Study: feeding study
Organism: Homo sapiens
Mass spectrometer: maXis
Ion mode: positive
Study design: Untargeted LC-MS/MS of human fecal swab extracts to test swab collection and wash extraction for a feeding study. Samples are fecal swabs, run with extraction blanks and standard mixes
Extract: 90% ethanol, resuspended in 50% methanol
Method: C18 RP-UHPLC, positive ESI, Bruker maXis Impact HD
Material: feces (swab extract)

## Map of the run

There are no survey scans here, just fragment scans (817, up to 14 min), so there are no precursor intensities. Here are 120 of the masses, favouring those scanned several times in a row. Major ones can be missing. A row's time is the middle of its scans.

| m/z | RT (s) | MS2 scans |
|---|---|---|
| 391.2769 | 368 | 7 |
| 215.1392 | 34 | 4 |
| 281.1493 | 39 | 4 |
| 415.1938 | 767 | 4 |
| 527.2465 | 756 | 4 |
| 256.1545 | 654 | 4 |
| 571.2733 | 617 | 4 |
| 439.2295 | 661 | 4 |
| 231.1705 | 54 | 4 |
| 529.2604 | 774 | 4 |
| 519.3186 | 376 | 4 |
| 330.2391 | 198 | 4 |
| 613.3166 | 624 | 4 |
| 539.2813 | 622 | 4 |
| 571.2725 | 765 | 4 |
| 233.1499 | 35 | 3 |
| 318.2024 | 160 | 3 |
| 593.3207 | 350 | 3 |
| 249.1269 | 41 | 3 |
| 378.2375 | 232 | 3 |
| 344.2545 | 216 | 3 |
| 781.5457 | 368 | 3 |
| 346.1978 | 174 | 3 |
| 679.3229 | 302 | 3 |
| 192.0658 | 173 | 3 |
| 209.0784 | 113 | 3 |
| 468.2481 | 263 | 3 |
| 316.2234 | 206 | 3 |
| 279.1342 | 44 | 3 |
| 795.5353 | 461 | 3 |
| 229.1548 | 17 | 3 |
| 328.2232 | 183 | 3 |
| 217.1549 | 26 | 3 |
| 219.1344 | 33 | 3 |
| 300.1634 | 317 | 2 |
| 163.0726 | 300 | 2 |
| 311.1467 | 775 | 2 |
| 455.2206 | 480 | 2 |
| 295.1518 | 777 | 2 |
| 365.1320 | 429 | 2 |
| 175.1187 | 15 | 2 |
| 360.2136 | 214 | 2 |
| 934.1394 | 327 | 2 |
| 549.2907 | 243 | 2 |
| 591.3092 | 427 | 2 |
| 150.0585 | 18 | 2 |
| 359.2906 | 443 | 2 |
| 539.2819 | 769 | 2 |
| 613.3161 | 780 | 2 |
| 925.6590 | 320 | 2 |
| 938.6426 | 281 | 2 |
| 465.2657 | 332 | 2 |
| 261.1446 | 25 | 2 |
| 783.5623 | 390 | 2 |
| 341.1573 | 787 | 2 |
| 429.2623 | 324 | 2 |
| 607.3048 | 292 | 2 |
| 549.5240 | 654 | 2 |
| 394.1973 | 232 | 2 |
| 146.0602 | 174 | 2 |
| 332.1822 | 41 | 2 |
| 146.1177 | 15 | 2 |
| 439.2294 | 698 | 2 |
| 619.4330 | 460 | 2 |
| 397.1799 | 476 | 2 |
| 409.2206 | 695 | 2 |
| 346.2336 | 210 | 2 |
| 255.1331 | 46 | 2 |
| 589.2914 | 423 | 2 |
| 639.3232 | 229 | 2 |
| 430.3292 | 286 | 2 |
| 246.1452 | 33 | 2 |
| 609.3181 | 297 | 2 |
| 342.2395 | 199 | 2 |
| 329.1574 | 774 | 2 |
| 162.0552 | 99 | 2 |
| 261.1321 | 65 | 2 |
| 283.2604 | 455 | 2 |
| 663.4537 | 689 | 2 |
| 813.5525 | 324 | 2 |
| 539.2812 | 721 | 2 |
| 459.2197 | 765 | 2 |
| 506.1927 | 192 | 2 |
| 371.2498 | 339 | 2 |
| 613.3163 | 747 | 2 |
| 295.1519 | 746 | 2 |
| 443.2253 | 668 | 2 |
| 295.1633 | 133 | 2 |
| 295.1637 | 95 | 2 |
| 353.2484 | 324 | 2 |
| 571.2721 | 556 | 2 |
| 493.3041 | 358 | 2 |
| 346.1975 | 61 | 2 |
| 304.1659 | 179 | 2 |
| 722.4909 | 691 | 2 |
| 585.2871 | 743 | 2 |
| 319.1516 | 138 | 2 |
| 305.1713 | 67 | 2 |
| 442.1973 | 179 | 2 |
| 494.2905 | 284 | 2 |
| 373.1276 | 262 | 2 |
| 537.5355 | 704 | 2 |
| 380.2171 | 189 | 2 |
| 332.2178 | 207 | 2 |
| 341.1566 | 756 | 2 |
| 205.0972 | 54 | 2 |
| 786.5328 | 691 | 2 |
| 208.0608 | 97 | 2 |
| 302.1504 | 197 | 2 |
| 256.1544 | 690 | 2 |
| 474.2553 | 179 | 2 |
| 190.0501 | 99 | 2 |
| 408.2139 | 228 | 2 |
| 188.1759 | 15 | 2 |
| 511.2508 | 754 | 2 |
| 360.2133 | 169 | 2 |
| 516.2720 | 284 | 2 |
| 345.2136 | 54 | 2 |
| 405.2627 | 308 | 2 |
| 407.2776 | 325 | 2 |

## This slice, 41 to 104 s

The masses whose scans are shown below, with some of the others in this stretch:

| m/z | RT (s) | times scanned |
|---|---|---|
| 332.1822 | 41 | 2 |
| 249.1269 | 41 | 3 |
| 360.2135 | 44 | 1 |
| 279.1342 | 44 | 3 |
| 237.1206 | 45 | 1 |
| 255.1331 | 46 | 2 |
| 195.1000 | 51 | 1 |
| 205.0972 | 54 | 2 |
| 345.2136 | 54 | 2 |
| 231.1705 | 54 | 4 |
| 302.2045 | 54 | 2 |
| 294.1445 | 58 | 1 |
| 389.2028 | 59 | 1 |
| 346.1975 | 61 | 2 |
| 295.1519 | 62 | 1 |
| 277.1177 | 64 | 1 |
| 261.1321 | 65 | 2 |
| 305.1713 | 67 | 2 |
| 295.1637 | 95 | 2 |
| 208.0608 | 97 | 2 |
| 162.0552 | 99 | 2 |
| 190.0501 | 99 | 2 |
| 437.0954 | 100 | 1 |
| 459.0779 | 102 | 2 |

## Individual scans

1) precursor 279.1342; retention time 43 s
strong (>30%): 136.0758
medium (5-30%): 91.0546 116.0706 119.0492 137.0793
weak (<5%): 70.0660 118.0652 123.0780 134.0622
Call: Level 3: C14H18N2O4 | [M+H]+ | tyrosyl-proline or isomer | NC(Cc1ccc(O)cc1)C(=O)N1CCCC1C(=O)O. Belongs to Organic acids and derivatives / Carboxylic acids and derivatives.
Peak formulas, by exact mass:
- m/z 70.0660 C4H8N+
- m/z 91.0546 C7H7+
- m/z 116.0706 C5H10NO2+
- m/z 118.0652 C8H8N+
- m/z 119.0492 C8H7O+
- m/z 136.0758 C8H10NO+

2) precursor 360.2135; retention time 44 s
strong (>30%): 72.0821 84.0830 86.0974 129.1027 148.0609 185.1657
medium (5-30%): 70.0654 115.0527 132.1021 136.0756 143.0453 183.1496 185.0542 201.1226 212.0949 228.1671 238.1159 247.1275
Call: Ion C16H30N3O6+, likely [M+H]+ of C16H29N3O6; structure open. Likely class: Polypeptides.
Peak formulas, by exact mass:
- m/z 70.0654 C4H8N+
- m/z 86.0974 C5H12N+
- m/z 129.1027 C6H13N2O+
- m/z 132.1021 C6H14NO2+
- m/z 136.0756 C8H10NO+
- m/z 143.0453 C5H7N2O3+
- m/z 148.0609 C5H10NO4+
- m/z 183.1496 C10H19N2O+
- m/z 185.1657 C10H21N2O+
- m/z 201.1226 C9H17N2O3+
- m/z 212.0949 C13H12N2O+•
Candidates for C16H29N3O6 [M+H]+, with the chance of each:
- Val-Ile-Glu, CCC(C)C(NC(=O)C(N)C(C)C)C(=O)NC(CCC(=O)O)C(=O)O, p=6%
- Leu-Val-Glu, CC(C)CC(N)C(=O)NC(C(=O)NC(CCC(=O)O)C(=O)O)C(C)C, p=4%
- Ile-Val-Glu, CCC(C)C(N)C(=O)NC(C(=O)NC(CCC(=O)O)C(=O)O)C(C)C, p=4%
- none of these, p=86%

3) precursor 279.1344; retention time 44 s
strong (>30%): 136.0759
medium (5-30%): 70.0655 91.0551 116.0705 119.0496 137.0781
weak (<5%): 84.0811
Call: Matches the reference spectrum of tyrosyl-proline. Formula C14H18N2O4, ion [M+H]+, structure NC(Cc1ccc(O)cc1)C(=O)N1CCCC1C(=O)O. Isomers are not excluded. Compound class: Organic acids and derivatives / Carboxylic acids and derivatives.
Peak formulas, by exact mass:
- m/z 70.0655 C4H8N+ pyrrolinium (proline/pyrrolidine immonium)
- m/z 91.0551 C7H7+ benzyl/tropylium
- m/z 116.0705 C5H10NO2+
- m/z 119.0496 C8H7O+
- m/z 136.0759 C8H10NO+ tyrosine immonium

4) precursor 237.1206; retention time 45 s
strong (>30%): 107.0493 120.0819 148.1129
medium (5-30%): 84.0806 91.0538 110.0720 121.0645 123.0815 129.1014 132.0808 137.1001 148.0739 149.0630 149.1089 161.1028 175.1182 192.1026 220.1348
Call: Fragments with one fitting formula: 84.0806 C5H10N+.

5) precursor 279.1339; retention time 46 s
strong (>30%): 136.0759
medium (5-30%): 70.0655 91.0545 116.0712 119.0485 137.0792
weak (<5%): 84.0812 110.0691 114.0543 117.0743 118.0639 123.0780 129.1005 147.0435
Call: [M+H]+ of C14H18N2O4. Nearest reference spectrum tyrosyl-proline, NC(Cc1ccc(O)cc1)C(=O)N1CCCC1C(=O)O; the fit is partial, so an isomer is as likely. (Organic acids and derivatives / Carboxylic acids and derivatives).
Peak formulas, by exact mass:
- m/z 70.0655 C4H8N+
- m/z 84.0812 C5H10N+
- m/z 91.0545 C7H7+
- m/z 114.0543 C5H8NO2+
- m/z 116.0712 C5H10NO2+
- m/z 119.0485 C8H7O+
- m/z 136.0759 C8H10NO+
- m/z 147.0435 C9H7O2+

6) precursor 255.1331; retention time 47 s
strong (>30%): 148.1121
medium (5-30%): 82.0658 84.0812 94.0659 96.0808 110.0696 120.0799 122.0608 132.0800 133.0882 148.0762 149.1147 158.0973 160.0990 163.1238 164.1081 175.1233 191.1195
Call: Ion C12H19N2O4+, likely [M+H]+ of C12H18N2O4; structure open.
Peak formulas, by exact mass:
- m/z 82.0658 C5H8N+
- m/z 84.0812 C5H10N+
- m/z 94.0659 C6H8N+
- m/z 96.0808 C6H10N+
- m/z 120.0799 C8H10N+
- m/z 122.0608 C7H8NO+
- m/z 132.0800 C9H10N+
- m/z 133.0882 C9H11N+•
- m/z 148.0762 C9H10NO+
- m/z 148.1121 C10H14N+
- m/z 158.0973 C11H12N+
- m/z 163.1238 C10H15N2+
- m/z 164.1081 C10H14NO+
- m/z 175.1233 C11H15N2+

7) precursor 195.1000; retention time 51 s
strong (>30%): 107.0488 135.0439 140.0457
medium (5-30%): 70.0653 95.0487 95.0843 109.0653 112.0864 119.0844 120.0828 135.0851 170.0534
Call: Ion formula probably C9H16NaO3+.

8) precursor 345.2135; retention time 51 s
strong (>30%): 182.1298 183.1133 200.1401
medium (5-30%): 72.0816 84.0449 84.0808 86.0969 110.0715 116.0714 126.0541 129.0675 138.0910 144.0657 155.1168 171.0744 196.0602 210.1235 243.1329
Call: [M+H]+ of C15H28N4O5; a weak lead is Gln-Val-Val, CC(C)C(NC(=O)C(NC(=O)C(N)CCC(N)=O)C(C)C)C(=O)O or something close to it.
Peak formulas, by exact mass:
- m/z 72.0816 C4H10N+
- m/z 84.0449 C4H6NO+
- m/z 84.0808 C5H10N+
- m/z 86.0969 C5H12N+
- m/z 110.0715 C5H8N3+
- m/z 116.0714 C5H10NO2+
- m/z 138.0910 C8H12NO+
- m/z 144.0657 C6H10NO3+
- m/z 182.1298 C9H16N3O+
- m/z 183.1133 C9H15N2O2+
- m/z 200.1401 C9H18N3O2+
- m/z 210.1235 C10H16N3O2+
- m/z 243.1329 C11H19N2O4+
Candidates for C15H28N4O5 [M+H]+, with the chance of each:
- Gln-Val-Val, CC(C)C(NC(=O)C(NC(=O)C(N)CCC(N)=O)C(C)C)C(=O)O, p=39%
- none of these, p=61%

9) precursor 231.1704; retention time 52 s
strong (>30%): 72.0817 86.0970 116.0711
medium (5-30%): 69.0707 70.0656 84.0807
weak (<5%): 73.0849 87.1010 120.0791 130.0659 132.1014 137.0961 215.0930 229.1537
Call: Ion C11H23N2O3+, likely [M+H]+ of C11H22N2O3; structure open. Likely class: Carboxylic acids and derivatives.
Peak formulas, by exact mass:
- m/z 69.0707 C5H9+
- m/z 70.0656 C4H8N+
- m/z 72.0817 C4H10N+
- m/z 84.0807 C5H10N+
- m/z 86.0970 C5H12N+
- m/z 116.0711 C5H10NO2+
- m/z 132.1014 C6H14NO2+

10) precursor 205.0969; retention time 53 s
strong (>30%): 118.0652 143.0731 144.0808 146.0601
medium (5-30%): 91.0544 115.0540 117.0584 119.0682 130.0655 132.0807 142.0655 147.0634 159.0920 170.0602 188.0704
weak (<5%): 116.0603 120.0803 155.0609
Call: Neutral formula C11H12N2O2 ([M+H]+); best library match Tryptophan, SMILES NC(Cc1c[nH]c2ccccc12)C(=O)O. (Organoheterocyclic compounds > Indoles and derivatives).
Peak formulas, by exact mass:
- m/z 91.0544 C7H7+
- m/z 115.0540 C9H7+
- m/z 117.0584 C8H7N+•
- m/z 118.0652 C8H8N+
- m/z 130.0655 C9H8N+ indolylmethyl (quinolinium)
- m/z 132.0807 C9H10N+
- m/z 142.0655 C10H8N+
- m/z 143.0731 C10H9N+•
- m/z 144.0808 C10H10N+
- m/z 146.0601 C9H8NO+
- m/z 159.0920 C10H11N2+ tryptophan immonium
- m/z 170.0602 C11H8NO+
- m/z 188.0704 C11H10NO2+

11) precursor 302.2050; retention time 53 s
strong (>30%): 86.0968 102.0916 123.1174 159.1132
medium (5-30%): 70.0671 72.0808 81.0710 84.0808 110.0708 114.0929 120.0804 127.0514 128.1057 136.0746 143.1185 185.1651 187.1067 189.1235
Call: Fragments with one fitting formula: 102.0916 C5H12NO+, 86.0968 C5H12N+, 84.0808 C5H10N+, 72.0808 C4H10N+.

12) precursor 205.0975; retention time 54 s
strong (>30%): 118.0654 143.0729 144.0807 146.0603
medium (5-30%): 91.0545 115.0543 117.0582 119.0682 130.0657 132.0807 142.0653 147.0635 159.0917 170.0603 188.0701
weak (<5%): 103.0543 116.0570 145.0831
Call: Putatively Tryptophan (C11H12N2O2, [M+H]+): NC(Cc1c[nH]c2ccccc12)C(=O)O. Belongs to Organoheterocyclic compounds > Indoles and derivatives.
Peak formulas, by exact mass:
- m/z 91.0545 C7H7+
- m/z 115.0543 C9H7+
- m/z 117.0582 C8H7N+•
- m/z 118.0654 C8H8N+
- m/z 130.0657 C9H8N+ indolylmethyl (quinolinium)
- m/z 132.0807 C9H10N+
- m/z 142.0653 C10H8N+
- m/z 143.0729 C10H9N+•
- m/z 144.0807 C10H10N+
- m/z 146.0603 C9H8NO+
- m/z 159.0917 C10H11N2+ tryptophan immonium
- m/z 170.0603 C11H8NO+
- m/z 188.0701 C11H10NO2+

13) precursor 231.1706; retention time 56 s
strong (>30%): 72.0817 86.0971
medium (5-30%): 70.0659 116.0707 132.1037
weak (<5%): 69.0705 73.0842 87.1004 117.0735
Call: The ion is C11H23N2O3+. Likely class: Carboxylic acids and derivatives.
Peak formulas, by exact mass:
- m/z 70.0659 C4H8N+
- m/z 72.0817 C4H10N+
- m/z 86.0971 C5H12N+
- m/z 116.0707 C5H10NO2+

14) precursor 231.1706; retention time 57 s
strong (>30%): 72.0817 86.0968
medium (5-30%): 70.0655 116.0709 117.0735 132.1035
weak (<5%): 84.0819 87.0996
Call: The ion is C11H23N2O3+. Likely class: Carboxylic acids and derivatives.
Peak formulas, by exact mass:
- m/z 70.0655 C4H8N+
- m/z 72.0817 C4H10N+
- m/z 86.0968 C5H12N+
- m/z 116.0709 C5H10NO2+

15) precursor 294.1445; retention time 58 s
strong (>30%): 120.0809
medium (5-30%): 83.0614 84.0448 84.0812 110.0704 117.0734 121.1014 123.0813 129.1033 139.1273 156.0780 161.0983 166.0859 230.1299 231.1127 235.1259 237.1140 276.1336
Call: Ion C14H20N3O4+, likely [M+H]+ of C14H19N3O4; structure open. Likely class: Carboxylic acids and derivatives.
Peak formulas, by exact mass:
- m/z 83.0614 C4H7N2+
- m/z 84.0448 C4H6NO+
- m/z 84.0812 C5H10N+
- m/z 110.0704 C5H8N3+
- m/z 120.0809 C8H10N+
- m/z 121.1014 C9H13+
- m/z 129.1033 C6H13N2O+
- m/z 166.0859 C9H12NO2+
- m/z 230.1299 C13H16N3O+
- m/z 231.1127 C13H15N2O2+
- m/z 276.1336 C14H18N3O3+
Candidates for C14H19N3O4 [M+H]+, with the chance of each:
- NC(=O)C(Cc1ccccc1)NC(=O)CCC(N)C(=O)O, p=16%
- Gln-Phe, NC(=O)CCC(N)C(=O)NC(Cc1ccccc1)C(=O)O, p=7%
- Phenylalanyl-Gamma-glutamate, NC(CCC(=O)NC(=O)C(N)Cc1ccccc1)C(=O)O, p=3%
- none of these, p=74%

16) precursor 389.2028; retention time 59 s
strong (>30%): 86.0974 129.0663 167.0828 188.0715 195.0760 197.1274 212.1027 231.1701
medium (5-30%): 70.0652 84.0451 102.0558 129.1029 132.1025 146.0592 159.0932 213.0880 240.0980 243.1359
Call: Fragments with one fitting formula: 132.1025 C6H14NO2+, 129.1029 C6H13N2O+, 129.0663 C5H9N2O2+, 102.0558 C4H8NO2+, 86.0974 C5H12N+, 84.0451 C4H6NO+, 70.0652 C4H8N+.

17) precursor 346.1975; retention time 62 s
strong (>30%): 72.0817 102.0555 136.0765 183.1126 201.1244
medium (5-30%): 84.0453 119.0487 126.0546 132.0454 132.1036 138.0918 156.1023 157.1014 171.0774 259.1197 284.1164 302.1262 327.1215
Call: Ion C15H28N3O6+, likely [M+H]+ of C15H27N3O6; structure open.
Peak formulas, by exact mass:
- m/z 72.0817 C4H10N+
- m/z 84.0453 C4H6NO+
- m/z 102.0555 C4H8NO2+
- m/z 119.0487 C8H7O+
- m/z 126.0546 C6H8NO2+
- m/z 132.0454 C8H6NO+
- m/z 136.0765 C8H10NO+
- m/z 138.0918 C8H12NO+
- m/z 156.1023 C8H14NO2+
- m/z 157.1014 C12H13+
- m/z 171.0774 C7H11N2O3+
- m/z 183.1126 C9H15N2O2+
- m/z 201.1244 C9H17N2O3+
- m/z 259.1197 C15H17NO3+•
Candidates for C15H27N3O6 [M+H]+, with the chance of each:
- Glu-Val-Val, CC(C)C(NC(=O)C(NC(=O)C(N)CCC(=O)O)C(C)C)C(=O)O, p=41%
- Val-Glu-Val, CC(C)C(N)C(=O)NC(CCC(=O)O)C(=O)NC(C(=O)O)C(C)C, p=5%
- none of these, p=54%

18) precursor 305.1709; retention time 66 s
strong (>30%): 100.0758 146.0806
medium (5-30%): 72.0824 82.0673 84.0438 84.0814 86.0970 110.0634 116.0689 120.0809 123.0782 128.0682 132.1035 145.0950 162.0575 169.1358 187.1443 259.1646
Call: The ion is C13H25N2O6+.
Peak formulas, by exact mass:
- m/z 84.0438 C4H6NO+
- m/z 84.0814 C5H10N+
- m/z 86.0970 C5H12N+
- m/z 100.0758 C5H10NO+
- m/z 120.0809 C8H10N+
- m/z 146.0806 C6H12NO3+
- m/z 187.1443 C9H19N2O2+
- m/z 259.1646 C12H23N2O4+

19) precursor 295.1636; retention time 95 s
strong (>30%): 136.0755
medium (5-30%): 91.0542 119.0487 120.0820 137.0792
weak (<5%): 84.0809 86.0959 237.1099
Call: Formula C15H22N2O4, ion [M+H]+. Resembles H-Tyr-Leu-OH (c1(O)ccc(CC(N)C(=O)NC(CC(C)C)C(=O)O)cc1) but not peak for peak; possibly an isomer. The isomer H-Tyr-Ile-OH (CCC(C)C(NC(=O)C(N)Cc1ccc(O)cc1)C(=O)O) fits about as well. Belongs to Carboxylic acids and derivatives.
Peak formulas, by exact mass:
- m/z 84.0809 C5H10N+
- m/z 86.0959 C5H12N+
- m/z 91.0542 C7H7+
- m/z 119.0487 C8H7O+
- m/z 136.0755 C8H10NO+

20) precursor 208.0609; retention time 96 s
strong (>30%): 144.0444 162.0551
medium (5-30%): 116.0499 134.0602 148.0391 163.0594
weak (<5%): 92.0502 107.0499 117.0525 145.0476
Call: Ion C10H10NO4+, likely [M+H]+ of C10H9NO4; structure open. Likely class: Indoles and derivatives.
Peak formulas, by exact mass:
- m/z 116.0499 C8H6N+
- m/z 134.0602 C8H8NO+
- m/z 144.0444 C9H6NO+
- m/z 148.0391 C8H6NO2+
- m/z 162.0551 C9H8NO2+
Candidates for C10H9NO4 [M+H]+, with the chance of each:
- 2-(7-hydroxy-2-oxo-1,3-dihydroindol-3-yl)acetic acid, O=C(O)CC1C(=O)Nc2c(O)cccc21, p=14%
- 2-(6-hydroxy-2-oxo-1,3-dihydroindol-3-yl)acetic acid, O=C(O)CC1C(=O)Nc2cc(O)ccc21, p=5%
- 2-(5-hydroxy-2-oxo-1,3-dihydroindol-3-yl)acetic acid, O=C(O)CC1C(=O)Nc2ccc(O)cc21 (in silico), p=3%
- none of these, p=78%

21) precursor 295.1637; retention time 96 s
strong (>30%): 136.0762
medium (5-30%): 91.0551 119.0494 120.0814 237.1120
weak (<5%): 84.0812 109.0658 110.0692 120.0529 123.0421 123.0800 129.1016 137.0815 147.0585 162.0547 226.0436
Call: H-Tyr-Leu-OH, CC(C)CC(NC(=O)C(N)Cc1ccc(O)cc1)C(=O)O or a close isomer (C15H22N2O4, [M+H]+). Likely class: Carboxylic acids and derivatives.
Peak formulas, by exact mass:
- m/z 91.0551 C7H7+
- m/z 119.0494 C8H7O+
- m/z 120.0814 C8H10N+
- m/z 136.0762 C8H10NO+
- m/z 237.1120 C13H17O4+
Candidates for C15H22N2O4 [M+H]+, with the chance of each:
- H-Tyr-Leu-OH, CC(C)CC(NC(=O)C(N)Cc1ccc(O)cc1)C(=O)O, p=34%
- H-Tyr-Ile-OH, CCC(C)C(NC(=O)C(N)Cc1ccc(O)cc1)C(=O)O, p=9%
- none of these, p=57%

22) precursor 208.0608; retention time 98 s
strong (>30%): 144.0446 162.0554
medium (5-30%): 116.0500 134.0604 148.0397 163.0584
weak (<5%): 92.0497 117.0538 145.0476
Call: Ion C10H10NO4+, likely [M+H]+ of C10H9NO4; structure open. Likely class: Indoles and derivatives.
Peak formulas, by exact mass:
- m/z 116.0500 C8H6N+
- m/z 134.0604 C8H8NO+
- m/z 144.0446 C9H6NO+
- m/z 148.0397 C8H6NO2+
- m/z 162.0554 C9H8NO2+
Candidates for C10H9NO4 [M+H]+, with the chance of each:
- 2-(7-hydroxy-2-oxo-1,3-dihydroindol-3-yl)acetic acid, O=C(O)CC1C(=O)Nc2c(O)cccc21, p=14%
- 2-(6-hydroxy-2-oxo-1,3-dihydroindol-3-yl)acetic acid, O=C(O)CC1C(=O)Nc2cc(O)ccc21, p=5%
- 2-(5-hydroxy-2-oxo-1,3-dihydroindol-3-yl)acetic acid, O=C(O)CC1C(=O)Nc2ccc(O)cc21 (in silico), p=3%
- none of these, p=78%

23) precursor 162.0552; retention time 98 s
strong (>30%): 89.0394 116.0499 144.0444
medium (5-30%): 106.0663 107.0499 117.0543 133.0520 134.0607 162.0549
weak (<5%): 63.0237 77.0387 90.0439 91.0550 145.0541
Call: The ion is C9H8NO2+. Likely class: Quinolines and derivatives.
Peak formulas, by exact mass:
- m/z 89.0394 C7H5+
- m/z 107.0499 C7H7O+
- m/z 116.0499 C8H6N+
- m/z 134.0607 C8H8NO+
- m/z 144.0444 C9H6NO+
- m/z 162.0549 C9H8NO2+ (precursor)

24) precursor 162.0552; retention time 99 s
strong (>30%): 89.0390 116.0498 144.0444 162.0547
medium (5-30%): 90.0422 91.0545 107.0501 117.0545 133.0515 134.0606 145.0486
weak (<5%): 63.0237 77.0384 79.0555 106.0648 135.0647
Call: The ion is C9H8NO2+. Likely class: Quinolines and derivatives.
Peak formulas, by exact mass:
- m/z 89.0390 C7H5+
- m/z 91.0545 C7H7+
- m/z 107.0501 C7H7O+
- m/z 116.0498 C8H6N+
- m/z 134.0606 C8H8NO+
- m/z 144.0444 C9H6NO+
- m/z 162.0547 C9H8NO2+ (precursor)

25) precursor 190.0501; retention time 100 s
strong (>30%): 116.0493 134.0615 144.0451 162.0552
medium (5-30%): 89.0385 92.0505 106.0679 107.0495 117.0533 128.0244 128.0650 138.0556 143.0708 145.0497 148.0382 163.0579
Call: Elutes with scan 20, and the two masses fit one molecule, C10H9NO4, as [M+H]+ there and [M+H-H2O]+ here. That would make the ion C10H8NO3+.
Peak formulas, by exact mass:
- m/z 89.0385 C7H5+
- m/z 92.0505 C6H6N+
- m/z 107.0495 C7H7O+
- m/z 116.0493 C8H6N+
- m/z 144.0451 C9H6NO+
- m/z 162.0552 C9H8NO2+

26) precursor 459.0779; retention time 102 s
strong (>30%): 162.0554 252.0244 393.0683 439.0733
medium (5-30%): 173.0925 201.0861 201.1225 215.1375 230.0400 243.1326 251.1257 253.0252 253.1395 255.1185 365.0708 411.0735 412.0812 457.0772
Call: Precursor loses HF to 439.0733, CH4S to 411.0735.

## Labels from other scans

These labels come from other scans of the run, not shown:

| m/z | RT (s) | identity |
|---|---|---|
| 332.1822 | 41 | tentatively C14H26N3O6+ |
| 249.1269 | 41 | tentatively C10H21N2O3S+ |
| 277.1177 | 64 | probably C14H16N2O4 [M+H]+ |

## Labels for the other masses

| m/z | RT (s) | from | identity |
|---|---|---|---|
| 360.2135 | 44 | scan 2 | probably C16H29N3O6 [M+H]+ |
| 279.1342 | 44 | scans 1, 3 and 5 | putatively tyrosyl-proline, C14H18N2O4 [M+H]+ |
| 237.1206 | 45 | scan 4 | unknown |
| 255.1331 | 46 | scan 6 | probably C12H18N2O4 [M+H]+ |
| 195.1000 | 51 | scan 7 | tentatively C9H16NaO3+ |
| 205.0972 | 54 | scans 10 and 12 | putatively Tryptophan, C11H12N2O2 [M+H]+ |
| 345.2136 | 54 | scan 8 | tentatively Gln-Val-Val or an isomer, C15H28N4O5 [M+H]+ |
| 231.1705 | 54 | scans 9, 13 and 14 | probably C11H22N2O3 [M+H]+ |
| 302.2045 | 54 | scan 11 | unknown |
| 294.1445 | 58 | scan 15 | probably C14H19N3O4 [M+H]+ |
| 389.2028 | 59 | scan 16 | unknown |
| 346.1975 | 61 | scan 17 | probably C15H27N3O6 [M+H]+ |
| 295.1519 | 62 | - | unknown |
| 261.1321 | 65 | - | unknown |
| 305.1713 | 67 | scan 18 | C13H25N2O6+ |
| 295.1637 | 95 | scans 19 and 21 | H-Tyr-Leu-OH or an isomer, C15H22N2O4 [M+H]+ |
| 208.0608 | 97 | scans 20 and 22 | probably C10H9NO4 [M+H]+ |
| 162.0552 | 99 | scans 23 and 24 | C9H8NO2+ |
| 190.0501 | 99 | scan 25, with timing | probably [M+H-H2O]+ of the molecule that gives 208.0608 (C10H9NO4) |
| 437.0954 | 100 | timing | probably [2M+Na]+ of the molecule that gives 208.0608 (C10H9NO4) |
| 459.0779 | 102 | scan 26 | unknown |

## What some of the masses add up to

- At 97 s, 3 masses probably come from one molecule, C10H9NO4: 208.0608 [M+H]+, 190.0501 [M+H-H2O]+ and 437.0954 [2M+Na]+.